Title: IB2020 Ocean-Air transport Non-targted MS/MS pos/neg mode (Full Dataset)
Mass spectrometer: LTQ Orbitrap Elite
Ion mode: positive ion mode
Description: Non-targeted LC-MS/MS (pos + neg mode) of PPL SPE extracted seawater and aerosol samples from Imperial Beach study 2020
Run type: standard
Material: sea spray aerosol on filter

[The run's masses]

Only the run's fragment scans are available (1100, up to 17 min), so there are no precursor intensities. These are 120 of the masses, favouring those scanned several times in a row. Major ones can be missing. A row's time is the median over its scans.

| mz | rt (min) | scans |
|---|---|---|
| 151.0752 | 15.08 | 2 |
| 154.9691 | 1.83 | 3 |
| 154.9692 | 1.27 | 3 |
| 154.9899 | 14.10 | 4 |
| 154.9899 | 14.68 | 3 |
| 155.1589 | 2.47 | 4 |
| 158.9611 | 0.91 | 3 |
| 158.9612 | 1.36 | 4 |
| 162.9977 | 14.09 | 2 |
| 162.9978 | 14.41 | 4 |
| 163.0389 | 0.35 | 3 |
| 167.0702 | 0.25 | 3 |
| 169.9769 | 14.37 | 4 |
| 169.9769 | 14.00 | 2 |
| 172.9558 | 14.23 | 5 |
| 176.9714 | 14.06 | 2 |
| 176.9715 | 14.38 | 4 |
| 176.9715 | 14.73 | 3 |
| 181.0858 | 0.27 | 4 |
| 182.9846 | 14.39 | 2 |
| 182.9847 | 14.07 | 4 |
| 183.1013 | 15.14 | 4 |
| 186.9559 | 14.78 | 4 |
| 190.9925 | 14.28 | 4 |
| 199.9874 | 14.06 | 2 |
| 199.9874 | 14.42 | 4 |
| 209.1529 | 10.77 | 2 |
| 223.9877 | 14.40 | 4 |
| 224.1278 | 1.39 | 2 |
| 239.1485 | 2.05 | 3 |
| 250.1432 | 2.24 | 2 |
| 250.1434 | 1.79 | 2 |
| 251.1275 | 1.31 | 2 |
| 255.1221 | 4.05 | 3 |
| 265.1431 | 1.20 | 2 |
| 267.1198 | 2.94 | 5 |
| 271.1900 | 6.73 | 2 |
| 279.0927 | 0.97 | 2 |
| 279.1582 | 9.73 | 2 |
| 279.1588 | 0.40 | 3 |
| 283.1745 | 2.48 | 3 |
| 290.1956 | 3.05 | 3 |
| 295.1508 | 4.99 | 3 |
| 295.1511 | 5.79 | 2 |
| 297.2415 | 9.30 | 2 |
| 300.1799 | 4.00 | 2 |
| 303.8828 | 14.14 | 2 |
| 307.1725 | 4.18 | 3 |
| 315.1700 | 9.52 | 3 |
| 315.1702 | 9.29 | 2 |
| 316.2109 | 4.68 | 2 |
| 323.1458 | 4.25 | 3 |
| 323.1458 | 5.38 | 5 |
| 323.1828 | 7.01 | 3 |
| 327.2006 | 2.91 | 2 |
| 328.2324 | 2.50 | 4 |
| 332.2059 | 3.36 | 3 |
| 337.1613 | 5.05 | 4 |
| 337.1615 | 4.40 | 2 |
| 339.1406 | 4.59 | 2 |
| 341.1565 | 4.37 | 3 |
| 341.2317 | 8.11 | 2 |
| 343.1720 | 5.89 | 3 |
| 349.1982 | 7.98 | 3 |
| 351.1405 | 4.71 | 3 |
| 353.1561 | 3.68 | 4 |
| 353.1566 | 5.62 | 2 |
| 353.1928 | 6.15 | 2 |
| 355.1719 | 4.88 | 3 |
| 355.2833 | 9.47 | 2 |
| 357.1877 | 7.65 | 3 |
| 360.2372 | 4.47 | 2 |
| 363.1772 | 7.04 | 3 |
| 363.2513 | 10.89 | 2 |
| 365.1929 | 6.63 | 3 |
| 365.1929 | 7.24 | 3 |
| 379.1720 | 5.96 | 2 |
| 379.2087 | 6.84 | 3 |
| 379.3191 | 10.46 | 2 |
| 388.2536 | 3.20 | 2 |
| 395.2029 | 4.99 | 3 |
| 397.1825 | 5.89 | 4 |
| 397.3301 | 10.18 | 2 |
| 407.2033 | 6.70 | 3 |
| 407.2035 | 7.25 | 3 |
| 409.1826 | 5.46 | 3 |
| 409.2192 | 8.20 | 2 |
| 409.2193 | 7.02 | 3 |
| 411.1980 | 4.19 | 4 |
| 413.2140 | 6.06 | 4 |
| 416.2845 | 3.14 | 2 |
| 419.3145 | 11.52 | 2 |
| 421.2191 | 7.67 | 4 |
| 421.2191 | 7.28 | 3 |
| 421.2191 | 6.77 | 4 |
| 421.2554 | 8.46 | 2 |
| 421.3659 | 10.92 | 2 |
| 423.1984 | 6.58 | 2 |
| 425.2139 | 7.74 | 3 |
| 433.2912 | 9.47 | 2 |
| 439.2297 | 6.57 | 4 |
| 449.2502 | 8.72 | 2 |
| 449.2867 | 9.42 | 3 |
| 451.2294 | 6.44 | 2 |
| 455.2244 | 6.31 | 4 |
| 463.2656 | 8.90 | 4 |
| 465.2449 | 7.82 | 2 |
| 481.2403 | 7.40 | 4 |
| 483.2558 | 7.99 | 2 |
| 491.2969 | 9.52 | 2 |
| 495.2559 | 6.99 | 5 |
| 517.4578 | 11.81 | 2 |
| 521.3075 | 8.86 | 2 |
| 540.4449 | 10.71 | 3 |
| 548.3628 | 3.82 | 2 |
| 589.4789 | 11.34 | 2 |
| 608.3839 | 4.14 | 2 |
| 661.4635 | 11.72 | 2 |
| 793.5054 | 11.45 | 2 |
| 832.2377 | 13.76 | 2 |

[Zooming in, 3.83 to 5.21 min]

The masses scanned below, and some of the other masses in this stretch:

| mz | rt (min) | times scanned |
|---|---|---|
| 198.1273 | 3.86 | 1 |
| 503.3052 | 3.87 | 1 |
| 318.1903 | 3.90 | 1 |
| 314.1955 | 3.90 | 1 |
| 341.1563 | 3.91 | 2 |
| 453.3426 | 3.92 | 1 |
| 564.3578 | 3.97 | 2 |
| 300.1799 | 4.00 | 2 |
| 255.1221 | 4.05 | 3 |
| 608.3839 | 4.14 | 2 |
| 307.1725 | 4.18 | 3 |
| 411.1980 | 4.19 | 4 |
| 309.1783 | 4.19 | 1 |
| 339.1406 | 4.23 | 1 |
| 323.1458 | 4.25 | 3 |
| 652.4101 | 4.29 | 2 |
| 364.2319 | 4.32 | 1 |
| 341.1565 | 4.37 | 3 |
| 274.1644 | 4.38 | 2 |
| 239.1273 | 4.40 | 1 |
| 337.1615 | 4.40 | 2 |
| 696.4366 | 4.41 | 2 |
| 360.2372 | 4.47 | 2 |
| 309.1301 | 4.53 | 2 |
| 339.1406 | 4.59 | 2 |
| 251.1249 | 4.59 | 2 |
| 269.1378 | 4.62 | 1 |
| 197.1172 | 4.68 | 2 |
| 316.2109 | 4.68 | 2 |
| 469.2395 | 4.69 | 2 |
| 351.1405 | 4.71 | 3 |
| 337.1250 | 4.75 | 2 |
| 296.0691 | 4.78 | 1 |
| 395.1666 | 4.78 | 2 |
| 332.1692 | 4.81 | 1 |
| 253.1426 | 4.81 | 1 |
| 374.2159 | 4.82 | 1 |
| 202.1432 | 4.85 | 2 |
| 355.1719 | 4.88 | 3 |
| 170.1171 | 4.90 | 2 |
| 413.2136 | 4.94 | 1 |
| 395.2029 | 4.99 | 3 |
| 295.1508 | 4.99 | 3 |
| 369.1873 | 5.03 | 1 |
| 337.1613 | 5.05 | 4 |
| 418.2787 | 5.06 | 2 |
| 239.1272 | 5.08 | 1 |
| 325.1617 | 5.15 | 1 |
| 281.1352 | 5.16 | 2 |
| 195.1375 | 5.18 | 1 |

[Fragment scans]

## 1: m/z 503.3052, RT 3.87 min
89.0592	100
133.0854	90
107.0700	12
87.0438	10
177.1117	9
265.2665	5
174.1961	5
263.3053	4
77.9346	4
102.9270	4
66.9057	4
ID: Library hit: undecaethylene glycol; C22H46O12; [M+H]+; OCCOCCOCCOCCOCCOCCOCCOCCOCCOCCOCCO.
Peak assignments:
  177.1117 C8H17O4+ from *CCOCCOCCOCCO
  133.0854 C6H13O3+ from *CCOCCOCCO
  107.0700 C4H11O3+ from *OCCOCCO
  89.0592 C4H9O2+ from *CCOCCO
  87.0438 C4H7O2+

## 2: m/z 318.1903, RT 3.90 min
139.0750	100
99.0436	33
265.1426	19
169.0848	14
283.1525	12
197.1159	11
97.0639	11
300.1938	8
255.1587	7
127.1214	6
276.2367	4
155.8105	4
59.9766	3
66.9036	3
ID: Best ion formula, uncertain: C15H28NO6+.
Peak assignments:
  283.1525 C15H23O5+ (H2O + NH3 lost)
  265.1426 C15H21O4+ (2 H2O + NH3 lost)
  255.1587 C14H23O4+ (CH5NO2 lost)
  197.1159 C11H17O3+
  169.0848 C9H13O3+
  139.0750 C8H11O2+
  99.0436 C5H7O2+
  97.0639 C6H9O+

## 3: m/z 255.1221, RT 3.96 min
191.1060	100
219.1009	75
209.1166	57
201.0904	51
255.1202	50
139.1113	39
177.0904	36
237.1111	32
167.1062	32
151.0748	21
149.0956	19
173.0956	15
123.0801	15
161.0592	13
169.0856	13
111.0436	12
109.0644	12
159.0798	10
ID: Ion formula C13H19O5+; adduct and structure open.
Peak assignments:
  255.1202 C13H19O5+ (precursor)
  237.1111 C13H17O4+ (H2O lost)
  219.1009 C13H15O3+ (2 H2O lost)
  209.1166 C12H17O3+ (CH2O2 lost)
  201.0904 C13H13O2+ (3 H2O lost)
  191.1060 C12H15O2+ (CH2O2 + H2O lost)
  177.0904 C11H13O2+ (C2H6O3 lost)
  173.0956 C12H13O+
  169.0856 C9H13O3+ (C4H6O2 lost)
  167.1062 C10H15O2+ (C3H4O3 lost)
  161.0592 C10H9O2+
  159.0798 C11H11O+
  151.0748 C9H11O2+
  149.0956 C10H13O+
  139.1113 C9H15O+
  111.0436 C6H7O2+
  109.0644 C7H9O+

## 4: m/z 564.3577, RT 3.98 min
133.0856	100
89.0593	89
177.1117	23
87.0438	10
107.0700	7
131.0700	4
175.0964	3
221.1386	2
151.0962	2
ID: Level 3: C24H50O13 | [M+NH4]+ | dodecaethylene glycol or isomer | OCCOCCOCCOCCOCCOCCOCCOCCOCCOCCOCCOCCO.
Peak assignments:
  221.1386 C10H21O5+
  177.1117 C8H17O4+
  175.0964 C8H15O4+
  133.0856 C6H13O3+
  131.0700 C6H11O3+
  89.0593 C4H9O2+
  87.0438 C4H7O2+

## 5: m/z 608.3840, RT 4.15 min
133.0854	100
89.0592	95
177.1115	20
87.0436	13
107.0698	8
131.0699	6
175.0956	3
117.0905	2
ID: Level 3: C26H54O14 | [M+NH4]+ | HO-PEG13-OH or isomer | OCCOCCOCCOCCOCCOCCOCCOCCOCCOCCOCCOCCOCCO.
Peak assignments:
  177.1115 C8H17O4+
  133.0854 C6H13O3+
  117.0905 C6H13O2+
  89.0592 C4H9O2+
  87.0436 C4H7O2+

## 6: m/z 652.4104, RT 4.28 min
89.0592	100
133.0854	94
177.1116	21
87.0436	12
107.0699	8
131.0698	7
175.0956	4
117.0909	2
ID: Formula C28H58O15, ion [M+NH4]+. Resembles HO-PEG14-OH (O(CCO)CCOCCOCCOCCOCCOCCOCCOCCOCCOCCOCCOCCOCCO) but not peak for peak; possibly an isomer.
Peak assignments:
  177.1116 C8H17O4+
  175.0956 C8H15O4+
  133.0854 C6H13O3+
  131.0698 C6H11O3+
  117.0909 C6H13O2+
  89.0592 C4H9O2+
  87.0436 C4H7O2+

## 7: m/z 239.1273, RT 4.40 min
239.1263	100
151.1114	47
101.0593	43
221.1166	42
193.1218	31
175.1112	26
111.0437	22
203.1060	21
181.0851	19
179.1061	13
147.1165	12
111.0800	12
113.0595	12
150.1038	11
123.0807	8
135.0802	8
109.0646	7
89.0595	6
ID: Ion formula C13H19O4+; adduct and structure open.
Peak assignments:
  239.1263 C13H19O4+ (precursor)
  221.1166 C13H17O3+ (H2O lost)
  203.1060 C13H15O2+ (2 H2O lost)
  193.1218 C12H17O2+ (CH2O2 lost)
  181.0851 C10H13O3+ (C3H6O lost)
  179.1061 C11H15O2+ (C2H4O2 lost)
  175.1112 C12H15O+ (CH2O2 + H2O lost)
  151.1114 C10H15O+ (C3H4O3 lost)
  150.1038 C10H14O+•
  147.1165 C11H15+ (C2H4O4 lost)
  135.0802 C9H11O+
  113.0595 C6H9O2+
  111.0800 C7H11O+
  111.0437 C6H7O2+
  109.0646 C7H9O+
  101.0593 C5H9O2+
  89.0595 C4H9O2+

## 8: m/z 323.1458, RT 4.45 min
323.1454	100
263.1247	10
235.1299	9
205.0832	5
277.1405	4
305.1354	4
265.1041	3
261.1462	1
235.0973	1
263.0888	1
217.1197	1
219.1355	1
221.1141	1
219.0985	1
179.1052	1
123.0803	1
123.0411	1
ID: C15H24NaO6+; most likely C15H24O6 as [M+Na]+. No structure assigned.
Chance of each structure for C15H24O6 [M+Na]+:
  CC1C(O)CC2C(C)C(O)OC3OC4(C)CCC1C32OO4 (0.05)
  CC1CCC2C(C)C(O)OC3OC4(C)OOC32C1CC4O (in silico) (0.04)
  CC(C)CC12CC3(O)OC1(OC(=O)CC2C)C(O)C3(C)O (0.03)
  CC1CCC2C(C)C(O)OC3OC4(C)CC(O)C1C32OO4 (in silico) (0.03)
  something else (0.85)
Peak assignments:
  323.1454 C15H24NaO6+ (precursor)
  305.1354 C15H22NaO5+ (H2O lost)
  277.1405 C14H22NaO4+ (CH2O2 lost)
  263.1247 C13H20NaO4+ (C2H4O2 lost)
  263.0888 C12H16NaO5+ (C3H8O lost)
  261.1462 C14H22NaO3+ (CH2O3 lost)
  235.1299 C12H20NaO3+ (C3H4O3 lost)
  235.0973 C13H15O4+
  221.1141 C11H18NaO3+
  219.0985 C11H16NaO3+
  217.1197 C12H18NaO2+
  205.0832 C10H14NaO3+
  179.1052 C11H15O2+
  123.0411 C5H8NaO2+

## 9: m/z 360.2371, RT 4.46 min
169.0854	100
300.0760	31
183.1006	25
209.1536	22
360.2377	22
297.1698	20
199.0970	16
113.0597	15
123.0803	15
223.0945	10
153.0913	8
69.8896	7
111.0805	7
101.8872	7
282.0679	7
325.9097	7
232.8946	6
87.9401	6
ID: Ion formula C18H34NO6+; adduct and structure open. This scan alone may not settle the call.
Peak assignments:
  360.2377 C18H34NO6+ (precursor)
  297.1698 C16H25O5+
  209.1536 C13H21O2+
  199.0970 C10H15O4+
  183.1006 C10H15O3+
  169.0854 C9H13O3+
  153.0913 C9H13O2+
  113.0597 C6H9O2+
  111.0805 C7H11O+

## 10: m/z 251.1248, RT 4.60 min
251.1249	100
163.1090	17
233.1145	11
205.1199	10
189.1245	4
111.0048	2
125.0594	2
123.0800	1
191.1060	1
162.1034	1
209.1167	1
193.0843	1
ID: C12H20NaO4+; most likely C12H20O4 as [M+Na]+. No structure assigned.
Peak assignments:
  251.1249 C12H20NaO4+ (precursor)
  233.1145 C12H18NaO3+ (H2O lost)
  209.1167 C12H17O3+
  205.1199 C11H18NaO2+ (CH2O2 lost)
  191.1060 C12H15O2+
  189.1245 C11H18NaO+ (CH2O3 lost)
  163.1090 C9H16NaO+ (C3H4O3 lost)
  125.0594 C7H9O2+
  111.0048 C3H4NaO3+

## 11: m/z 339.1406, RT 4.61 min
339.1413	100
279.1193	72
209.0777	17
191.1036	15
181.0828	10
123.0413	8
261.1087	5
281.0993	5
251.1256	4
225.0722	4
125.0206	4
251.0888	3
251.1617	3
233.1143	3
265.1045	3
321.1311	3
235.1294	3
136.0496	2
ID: C15H24NaO7+; most likely C15H24O7 as [M+Na]+. No structure assigned.
Peak assignments:
  339.1413 C15H24NaO7+ (precursor)
  279.1193 C13H20NaO5+ (C2H4O2 lost)
  261.1087 C13H18NaO4+ (C2H6O3 lost)
  233.1143 C12H18NaO3+
  225.0722 C9H14NaO5+
  209.0777 C9H14NaO4+
  191.1036 C10H16NaO2+
  181.0828 C8H14NaO3+
  125.0206 C4H6NaO3+
  123.0413 C5H8NaO2+

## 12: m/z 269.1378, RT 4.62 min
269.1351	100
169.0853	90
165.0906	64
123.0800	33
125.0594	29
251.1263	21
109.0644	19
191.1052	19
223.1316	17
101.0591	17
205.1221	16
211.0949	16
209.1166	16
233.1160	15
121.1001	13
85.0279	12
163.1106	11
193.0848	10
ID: Ion formula C14H21O5+; adduct and structure open.
Peak assignments:
  269.1351 C14H21O5+ (precursor)
  251.1263 C14H19O4+ (H2O lost)
  233.1160 C14H17O3+ (2 H2O lost)
  223.1316 C13H19O3+ (CH2O2 lost)
  211.0949 C11H15O4+ (C3H6O lost)
  209.1166 C12H17O3+ (C2H4O2 lost)
  205.1221 C13H17O2+ (CH2O2 + H2O lost)
  193.0848 C11H13O3+ (C3H8O2 lost)
  191.1052 C12H15O2+ (C2H6O3 lost)
  169.0853 C9H13O3+
  165.0906 C10H13O2+
  163.1106 C11H15O+
  125.0594 C7H9O2+
  121.1001 C9H13+
  109.0644 C7H9O+
  101.0591 C5H9O2+
  85.0279 C4H5O2+

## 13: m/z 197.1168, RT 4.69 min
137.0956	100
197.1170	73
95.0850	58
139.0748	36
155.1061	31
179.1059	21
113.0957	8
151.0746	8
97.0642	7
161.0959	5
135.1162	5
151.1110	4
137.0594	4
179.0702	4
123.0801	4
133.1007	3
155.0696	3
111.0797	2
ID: Ion formula C11H17O3+; adduct and structure open.
Peak assignments:
  197.1170 C11H17O3+ (precursor)
  179.1059 C11H15O2+ (H2O lost)
  161.0959 C11H13O+ (2 H2O lost)
  155.1061 C9H15O2+ (C2H2O lost)
  151.1110 C10H15O+ (CH2O2 lost)
  151.0746 C9H11O2+ (C2H6O lost)
  139.0748 C8H11O2+ (C3H6O lost)
  137.0956 C9H13O+ (C2H4O2 lost)
  135.1162 C10H15+ (CH2O3 lost)
  113.0957 C7H13O+ (C4H4O2 lost)
  97.0642 C6H9O+
  95.0850 C7H11+

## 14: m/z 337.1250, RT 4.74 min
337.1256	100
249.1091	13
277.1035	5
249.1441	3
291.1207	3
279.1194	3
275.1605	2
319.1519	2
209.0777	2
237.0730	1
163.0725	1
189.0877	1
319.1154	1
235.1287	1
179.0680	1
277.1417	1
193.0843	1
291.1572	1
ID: C15H22NaO7+; most likely C15H22O7 as [M+Na]+. No structure assigned.
Peak assignments:
  337.1256 C15H22NaO7+ (precursor)
  319.1154 C15H20NaO6+ (H2O lost)
  291.1207 C14H20NaO5+ (CH2O2 lost)
  277.1035 C13H18NaO5+ (C2H4O2 lost)
  249.1441 C13H22NaO3+ (C2O4 lost)
  249.1091 C12H18NaO4+ (C3H4O3 lost)
  235.1287 C12H20NaO3+
  209.0777 C9H14NaO4+
  193.0843 C11H13O3+
  189.0877 C10H14NaO2+
  179.0680 C8H12NaO3+
  163.0725 C8H12NaO2+

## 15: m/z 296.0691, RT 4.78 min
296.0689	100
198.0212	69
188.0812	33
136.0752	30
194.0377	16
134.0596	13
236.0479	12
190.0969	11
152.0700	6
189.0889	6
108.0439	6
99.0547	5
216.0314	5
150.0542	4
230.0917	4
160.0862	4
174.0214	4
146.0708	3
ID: Neutral formula C12H13N3O4S ([M+H]+); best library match Acetyl-sulfamethoxazole, SMILES CC(=O)Nc1ccc(S(=O)(=O)Nc2cc(C)on2)cc1.
Peak assignments:
  296.0689 C12H14N3O4S+ (precursor)
  236.0479 C10H10N3O2S+ (C2H4O2 lost)
  230.0917 C12H12N3O2+ (H2O2S lost)
  198.0212 C8H8NO3S+ from *S(=O)(=O)c1ccc(NC(C)=O)cc1
  194.0377 C8H8N3OS+
  190.0969 C10H12N3O+
  188.0812 C10H10N3O+
  160.0862 C9H10N3+
  150.0542 C8H8NO2+
  146.0708 C8H8N3+
  136.0752 C8H10NO+ from *c1ccc(NC(C)=O)cc1
  134.0596 C8H8NO+ from *c1ccc(NC(C)=O)cc1
  108.0439 C6H6NO+
  99.0547 C4H7N2O+ from *Nc1cc(C)on1

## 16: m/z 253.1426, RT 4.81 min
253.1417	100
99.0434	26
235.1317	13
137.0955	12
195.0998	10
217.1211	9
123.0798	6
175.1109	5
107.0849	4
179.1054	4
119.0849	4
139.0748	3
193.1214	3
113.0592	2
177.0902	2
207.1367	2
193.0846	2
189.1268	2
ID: Ion formula C14H21O4+; adduct and structure open.
Peak assignments:
  253.1417 C14H21O4+ (precursor)
  235.1317 C14H19O3+ (H2O lost)
  217.1211 C14H17O2+ (2 H2O lost)
  207.1367 C13H19O2+ (CH2O2 lost)
  195.0998 C11H15O3+ (C3H6O lost)
  193.1214 C12H17O2+ (C2H4O2 lost)
  193.0846 C11H13O3+ (C3H8O lost)
  189.1268 C13H17O+ (CH2O2 + H2O lost)
  179.1054 C11H15O2+ (C3H6O2 lost)
  177.0902 C11H13O2+ (C3H8O2 lost)
  175.1109 C12H15O+ (C2H6O3 lost)
  139.0748 C8H11O2+
  137.0955 C9H13O+
  119.0849 C9H11+
  113.0592 C6H9O2+
  107.0849 C8H11+
  99.0434 C5H7O2+

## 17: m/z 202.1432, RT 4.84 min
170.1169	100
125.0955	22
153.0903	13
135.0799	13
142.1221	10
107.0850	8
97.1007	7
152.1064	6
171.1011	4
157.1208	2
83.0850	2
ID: C10H20NO3+; most likely C10H19NO3 as [M+H]+. No structure assigned.
Chance of each structure for C10H19NO3 [M+H]+:
  methyl 9-amino-9-oxononanoate, COC(=O)CCCCCCCC(N)=O (0.42)
  10-amino-10-oxodecanoic acid, NC(=O)CCCCCCCCC(=O)O (0.03)
  8-amino-3,6-dimethyl-8-oxooctanoic acid, CC(CCC(C)CC(=O)O)CC(N)=O (0.03)
  something else (0.52)
Peak assignments:
  171.1011 C9H15O3+ (CH5N lost)
  170.1169 C9H16NO2+ (CH4O lost)
  153.0903 C9H13O2+
  152.1064 C9H14NO+
  142.1221 C8H16NO+ (C2H4O2 lost)
  135.0799 C9H11O+
  125.0955 C8H13O+ (C2H7NO2 lost)
  107.0850 C8H11+
  97.1007 C7H13+

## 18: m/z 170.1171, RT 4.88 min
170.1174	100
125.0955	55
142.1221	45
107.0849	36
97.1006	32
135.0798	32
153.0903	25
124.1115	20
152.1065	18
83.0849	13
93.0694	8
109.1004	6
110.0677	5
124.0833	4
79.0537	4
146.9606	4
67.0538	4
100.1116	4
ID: Ion formula C9H16NO2+; adduct and structure open. May be an in-source fragment.
Peak assignments:
  170.1174 C9H16NO2+ (precursor)
  153.0903 C9H13O2+ (NH3 lost)
  152.1065 C9H14NO+ (H2O lost)
  142.1221 C8H16NO+ (CO lost)
  135.0798 C9H11O+ (H2O + NH3 lost)
  125.0955 C8H13O+ (CH3NO lost)
  124.1115 C8H14N+ (CH2O2 lost)
  109.1004 C8H13+ (CH3NO2 lost)
  107.0849 C8H11+ (CH5NO2 lost)
  100.1116 C6H14N+ (C3H2O2 lost)
  97.1006 C7H13+ (C2H3NO2 lost)
  93.0694 C7H9+ (C2H7NO2 lost)
  83.0849 C6H11+ (C3H5NO2 lost)
  79.0537 C6H7+ (C3H9NO2 lost)
  67.0538 C5H7+

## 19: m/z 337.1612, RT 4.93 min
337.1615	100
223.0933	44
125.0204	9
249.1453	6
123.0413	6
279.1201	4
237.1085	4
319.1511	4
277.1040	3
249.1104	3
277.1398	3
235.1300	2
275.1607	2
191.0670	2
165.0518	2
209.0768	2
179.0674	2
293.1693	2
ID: C16H26NaO6+; most likely C16H26O6 as [M+Na]+. No structure assigned.
Peak assignments:
  337.1615 C16H26NaO6+ (precursor)
  319.1511 C16H24NaO5+ (H2O lost)
  277.1398 C14H22NaO4+ (C2H4O2 lost)
  277.1040 C13H18NaO5+ (C3H8O lost)
  275.1607 C15H24NaO3+ (CH2O3 lost)
  249.1453 C13H22NaO3+ (C3H4O3 lost)
  237.1085 C11H18NaO4+
  235.1300 C12H20NaO3+
  223.0933 C10H16NaO4+
  209.0768 C9H14NaO4+
  191.0670 C9H12NaO3+
  165.0518 C7H10NaO3+
  125.0204 C4H6NaO3+
  123.0413 C5H8NaO2+

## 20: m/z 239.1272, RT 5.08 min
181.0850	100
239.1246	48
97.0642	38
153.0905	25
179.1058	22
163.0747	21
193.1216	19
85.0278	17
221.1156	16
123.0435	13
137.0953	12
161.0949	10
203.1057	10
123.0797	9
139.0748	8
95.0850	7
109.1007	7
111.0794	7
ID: Ion formula C13H19O4+; adduct and structure open.
Peak assignments:
  239.1246 C13H19O4+ (precursor)
  221.1156 C13H17O3+ (H2O lost)
  203.1057 C13H15O2+ (2 H2O lost)
  193.1216 C12H17O2+ (CH2O2 lost)
  181.0850 C10H13O3+ (C3H6O lost)
  179.1058 C11H15O2+ (C2H4O2 lost)
  163.0747 C10H11O2+ (C3H8O2 lost)
  161.0949 C11H13O+ (C2H6O3 lost)
  153.0905 C9H13O2+ (C4H6O2 lost)
  139.0748 C8H11O2+
  137.0953 C9H13O+
  123.0435 C7H7O2+
  111.0794 C7H11O+
  109.1007 C8H13+
  97.0642 C6H9O+
  95.0850 C7H11+
  85.0278 C4H5O2+

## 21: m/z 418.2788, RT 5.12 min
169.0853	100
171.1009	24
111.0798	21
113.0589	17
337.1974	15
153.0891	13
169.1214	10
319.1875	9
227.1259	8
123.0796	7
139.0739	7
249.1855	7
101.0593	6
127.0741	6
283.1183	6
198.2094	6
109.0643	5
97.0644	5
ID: C21H40NO7+; most likely C21H36O7 as [M+NH4]+. No structure assigned.
Peak assignments:
  337.1974 C19H29O5+
  319.1875 C19H27O4+
  227.1259 C12H19O4+
  171.1009 C9H15O3+
  169.1214 C10H17O2+
  169.0853 C9H13O3+
  139.0739 C8H11O2+
  127.0741 C7H11O2+
  113.0589 C6H9O2+
  111.0798 C7H11O+
  109.0643 C7H9O+
  101.0593 C5H9O2+
  97.0644 C6H9O+

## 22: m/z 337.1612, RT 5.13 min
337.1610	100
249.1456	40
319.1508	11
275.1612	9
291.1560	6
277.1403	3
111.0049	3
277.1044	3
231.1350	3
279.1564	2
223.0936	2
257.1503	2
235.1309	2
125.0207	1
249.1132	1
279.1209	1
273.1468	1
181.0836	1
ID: C16H26NaO6+; most likely C16H26O6 as [M+Na]+. No structure assigned.
Peak assignments:
  337.1610 C16H26NaO6+ (precursor)
  319.1508 C16H24NaO5+ (H2O lost)
  291.1560 C15H24NaO4+ (CH2O2 lost)
  277.1403 C14H22NaO4+ (C2H4O2 lost)
  277.1044 C13H18NaO5+ (C3H8O lost)
  275.1612 C15H24NaO3+ (CH2O3 lost)
  257.1503 C15H22NaO2+ (CH4O4 lost)
  249.1456 C13H22NaO3+ (C3H4O3 lost)
  231.1350 C13H20NaO2+
  223.0936 C10H16NaO4+
  111.0049 C3H4NaO3+

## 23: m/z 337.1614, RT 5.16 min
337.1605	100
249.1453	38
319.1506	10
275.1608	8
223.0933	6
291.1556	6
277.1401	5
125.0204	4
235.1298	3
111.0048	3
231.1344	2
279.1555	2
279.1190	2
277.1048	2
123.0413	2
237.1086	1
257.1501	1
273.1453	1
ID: C16H26NaO6+; most likely C16H26O6 as [M+Na]+. No structure assigned.
Peak assignments:
  337.1605 C16H26NaO6+ (precursor)
  319.1506 C16H24NaO5+ (H2O lost)
  291.1556 C15H24NaO4+ (CH2O2 lost)
  279.1555 C14H24NaO4+ (C2H2O2 lost)
  279.1190 C13H20NaO5+ (C3H6O lost)
  277.1401 C14H22NaO4+ (C2H4O2 lost)
  277.1048 C13H18NaO5+ (C3H8O lost)
  275.1608 C15H24NaO3+ (CH2O3 lost)
  249.1453 C13H22NaO3+ (C3H4O3 lost)
  235.1298 C12H20NaO3+
  231.1344 C13H20NaO2+
  223.0933 C10H16NaO4+
  125.0204 C4H6NaO3+
  111.0048 C3H4NaO3+

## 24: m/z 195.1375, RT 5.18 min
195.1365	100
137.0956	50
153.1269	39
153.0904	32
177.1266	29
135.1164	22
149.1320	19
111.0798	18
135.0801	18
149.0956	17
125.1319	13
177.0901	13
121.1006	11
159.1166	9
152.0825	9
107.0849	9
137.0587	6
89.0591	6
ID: Ion formula C12H19O2+; adduct and structure open.
Peak assignments:
  195.1365 C12H19O2+ (precursor)
  177.1266 C12H17O+ (H2O lost)
  159.1166 C12H15+ (2 H2O lost)
  153.1269 C10H17O+ (C2H2O lost)
  153.0904 C9H13O2+ (C3H6 lost)
  152.0825 C9H12O2+•
  149.1320 C11H17+ (CH2O2 lost)
  149.0956 C10H13O+ (C2H6O lost)
  137.0956 C9H13O+ (C3H6O lost)
  137.0587 C8H9O2+ (C4H10 lost)
  135.1164 C10H15+ (C2H4O2 lost)
  135.0801 C9H11O+ (C3H8O lost)
  125.1319 C9H17+ (C3H2O2 lost)
  121.1006 C9H13+ (C3H6O2 lost)
  111.0798 C7H11O+ (C5H8O lost)
  107.0849 C8H11+ (C4H8O2 lost)

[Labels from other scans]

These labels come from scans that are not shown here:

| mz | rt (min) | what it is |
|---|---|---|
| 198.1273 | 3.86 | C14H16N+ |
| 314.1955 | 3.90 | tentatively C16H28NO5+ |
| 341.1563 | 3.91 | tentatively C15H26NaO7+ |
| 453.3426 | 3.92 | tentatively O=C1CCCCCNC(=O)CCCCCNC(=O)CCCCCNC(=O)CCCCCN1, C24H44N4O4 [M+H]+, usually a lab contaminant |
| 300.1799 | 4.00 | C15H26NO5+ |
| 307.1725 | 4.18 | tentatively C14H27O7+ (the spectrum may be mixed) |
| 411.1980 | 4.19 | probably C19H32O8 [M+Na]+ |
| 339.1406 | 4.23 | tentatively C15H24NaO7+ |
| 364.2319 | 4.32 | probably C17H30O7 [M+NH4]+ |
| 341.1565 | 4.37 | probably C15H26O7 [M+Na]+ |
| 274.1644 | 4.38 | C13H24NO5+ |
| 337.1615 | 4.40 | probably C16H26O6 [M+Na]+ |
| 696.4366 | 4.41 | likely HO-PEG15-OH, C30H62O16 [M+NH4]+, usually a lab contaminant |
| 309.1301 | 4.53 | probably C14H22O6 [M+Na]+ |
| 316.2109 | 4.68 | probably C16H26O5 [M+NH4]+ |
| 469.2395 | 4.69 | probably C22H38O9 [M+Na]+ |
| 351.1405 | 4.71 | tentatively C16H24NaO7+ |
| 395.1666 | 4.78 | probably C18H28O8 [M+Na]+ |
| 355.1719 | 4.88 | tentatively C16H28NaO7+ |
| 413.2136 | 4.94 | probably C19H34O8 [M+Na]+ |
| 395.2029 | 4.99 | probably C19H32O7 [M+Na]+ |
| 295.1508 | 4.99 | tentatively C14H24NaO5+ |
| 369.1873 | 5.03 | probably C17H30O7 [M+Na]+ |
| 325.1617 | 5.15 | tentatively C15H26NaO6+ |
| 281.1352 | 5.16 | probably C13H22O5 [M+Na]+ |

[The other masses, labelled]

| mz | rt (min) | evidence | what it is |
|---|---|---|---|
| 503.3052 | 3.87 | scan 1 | putatively undecaethylene glycol, C22H46O12 [M+H]+, usually a lab contaminant |
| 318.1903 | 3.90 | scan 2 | tentatively C15H28NO6+ |
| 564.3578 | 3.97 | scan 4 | tentatively dodecaethylene glycol or an isomer, C24H50O13 [M+NH4]+, usually a lab contaminant |
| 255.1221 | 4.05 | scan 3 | C13H19O5+ |
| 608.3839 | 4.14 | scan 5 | tentatively HO-PEG13-OH or an isomer, C26H54O14 [M+NH4]+, usually a lab contaminant |
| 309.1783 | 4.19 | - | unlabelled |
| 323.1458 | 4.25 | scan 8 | probably C15H24O6 [M+Na]+ |
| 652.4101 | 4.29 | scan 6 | tentatively HO-PEG14-OH or an isomer, C28H58O15 [M+NH4]+, usually a lab contaminant |
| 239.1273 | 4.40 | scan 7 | C13H19O4+ |
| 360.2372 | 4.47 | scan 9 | probably C18H34NO6+ |
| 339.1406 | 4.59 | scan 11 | probably C15H24O7 [M+Na]+ |
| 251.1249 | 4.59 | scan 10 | probably C12H20O4 [M+Na]+ |
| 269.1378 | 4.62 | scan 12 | C14H21O5+ |
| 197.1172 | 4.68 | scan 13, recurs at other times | C11H17O3+ (perhaps background, or a peak's tail) |
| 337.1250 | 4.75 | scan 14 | probably C15H22O7 [M+Na]+ |
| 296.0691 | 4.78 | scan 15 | putatively Acetyl-sulfamethoxazole, C12H13N3O4S [M+H]+ |
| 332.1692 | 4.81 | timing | probably [M+NH4]+ of the molecule that gives 337.1250 (C15H22O7) |
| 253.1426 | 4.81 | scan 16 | C14H21O4+ |
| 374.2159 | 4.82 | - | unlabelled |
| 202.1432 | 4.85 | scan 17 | probably C10H19NO3 [M+H]+ |
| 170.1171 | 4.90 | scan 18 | C9H16NO2+ |
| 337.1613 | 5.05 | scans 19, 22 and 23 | probably C16H26O6 [M+Na]+ |
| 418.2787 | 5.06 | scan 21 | probably C21H36O7 [M+NH4]+ |
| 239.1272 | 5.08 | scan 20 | C13H19O4+ |
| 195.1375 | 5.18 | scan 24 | C12H19O2+ |

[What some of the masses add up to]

- At 4.75 min, 2 masses probably come from one molecule, C15H22O7: 337.1250 [M+Na]+ and 332.1692 [M+NH4]+.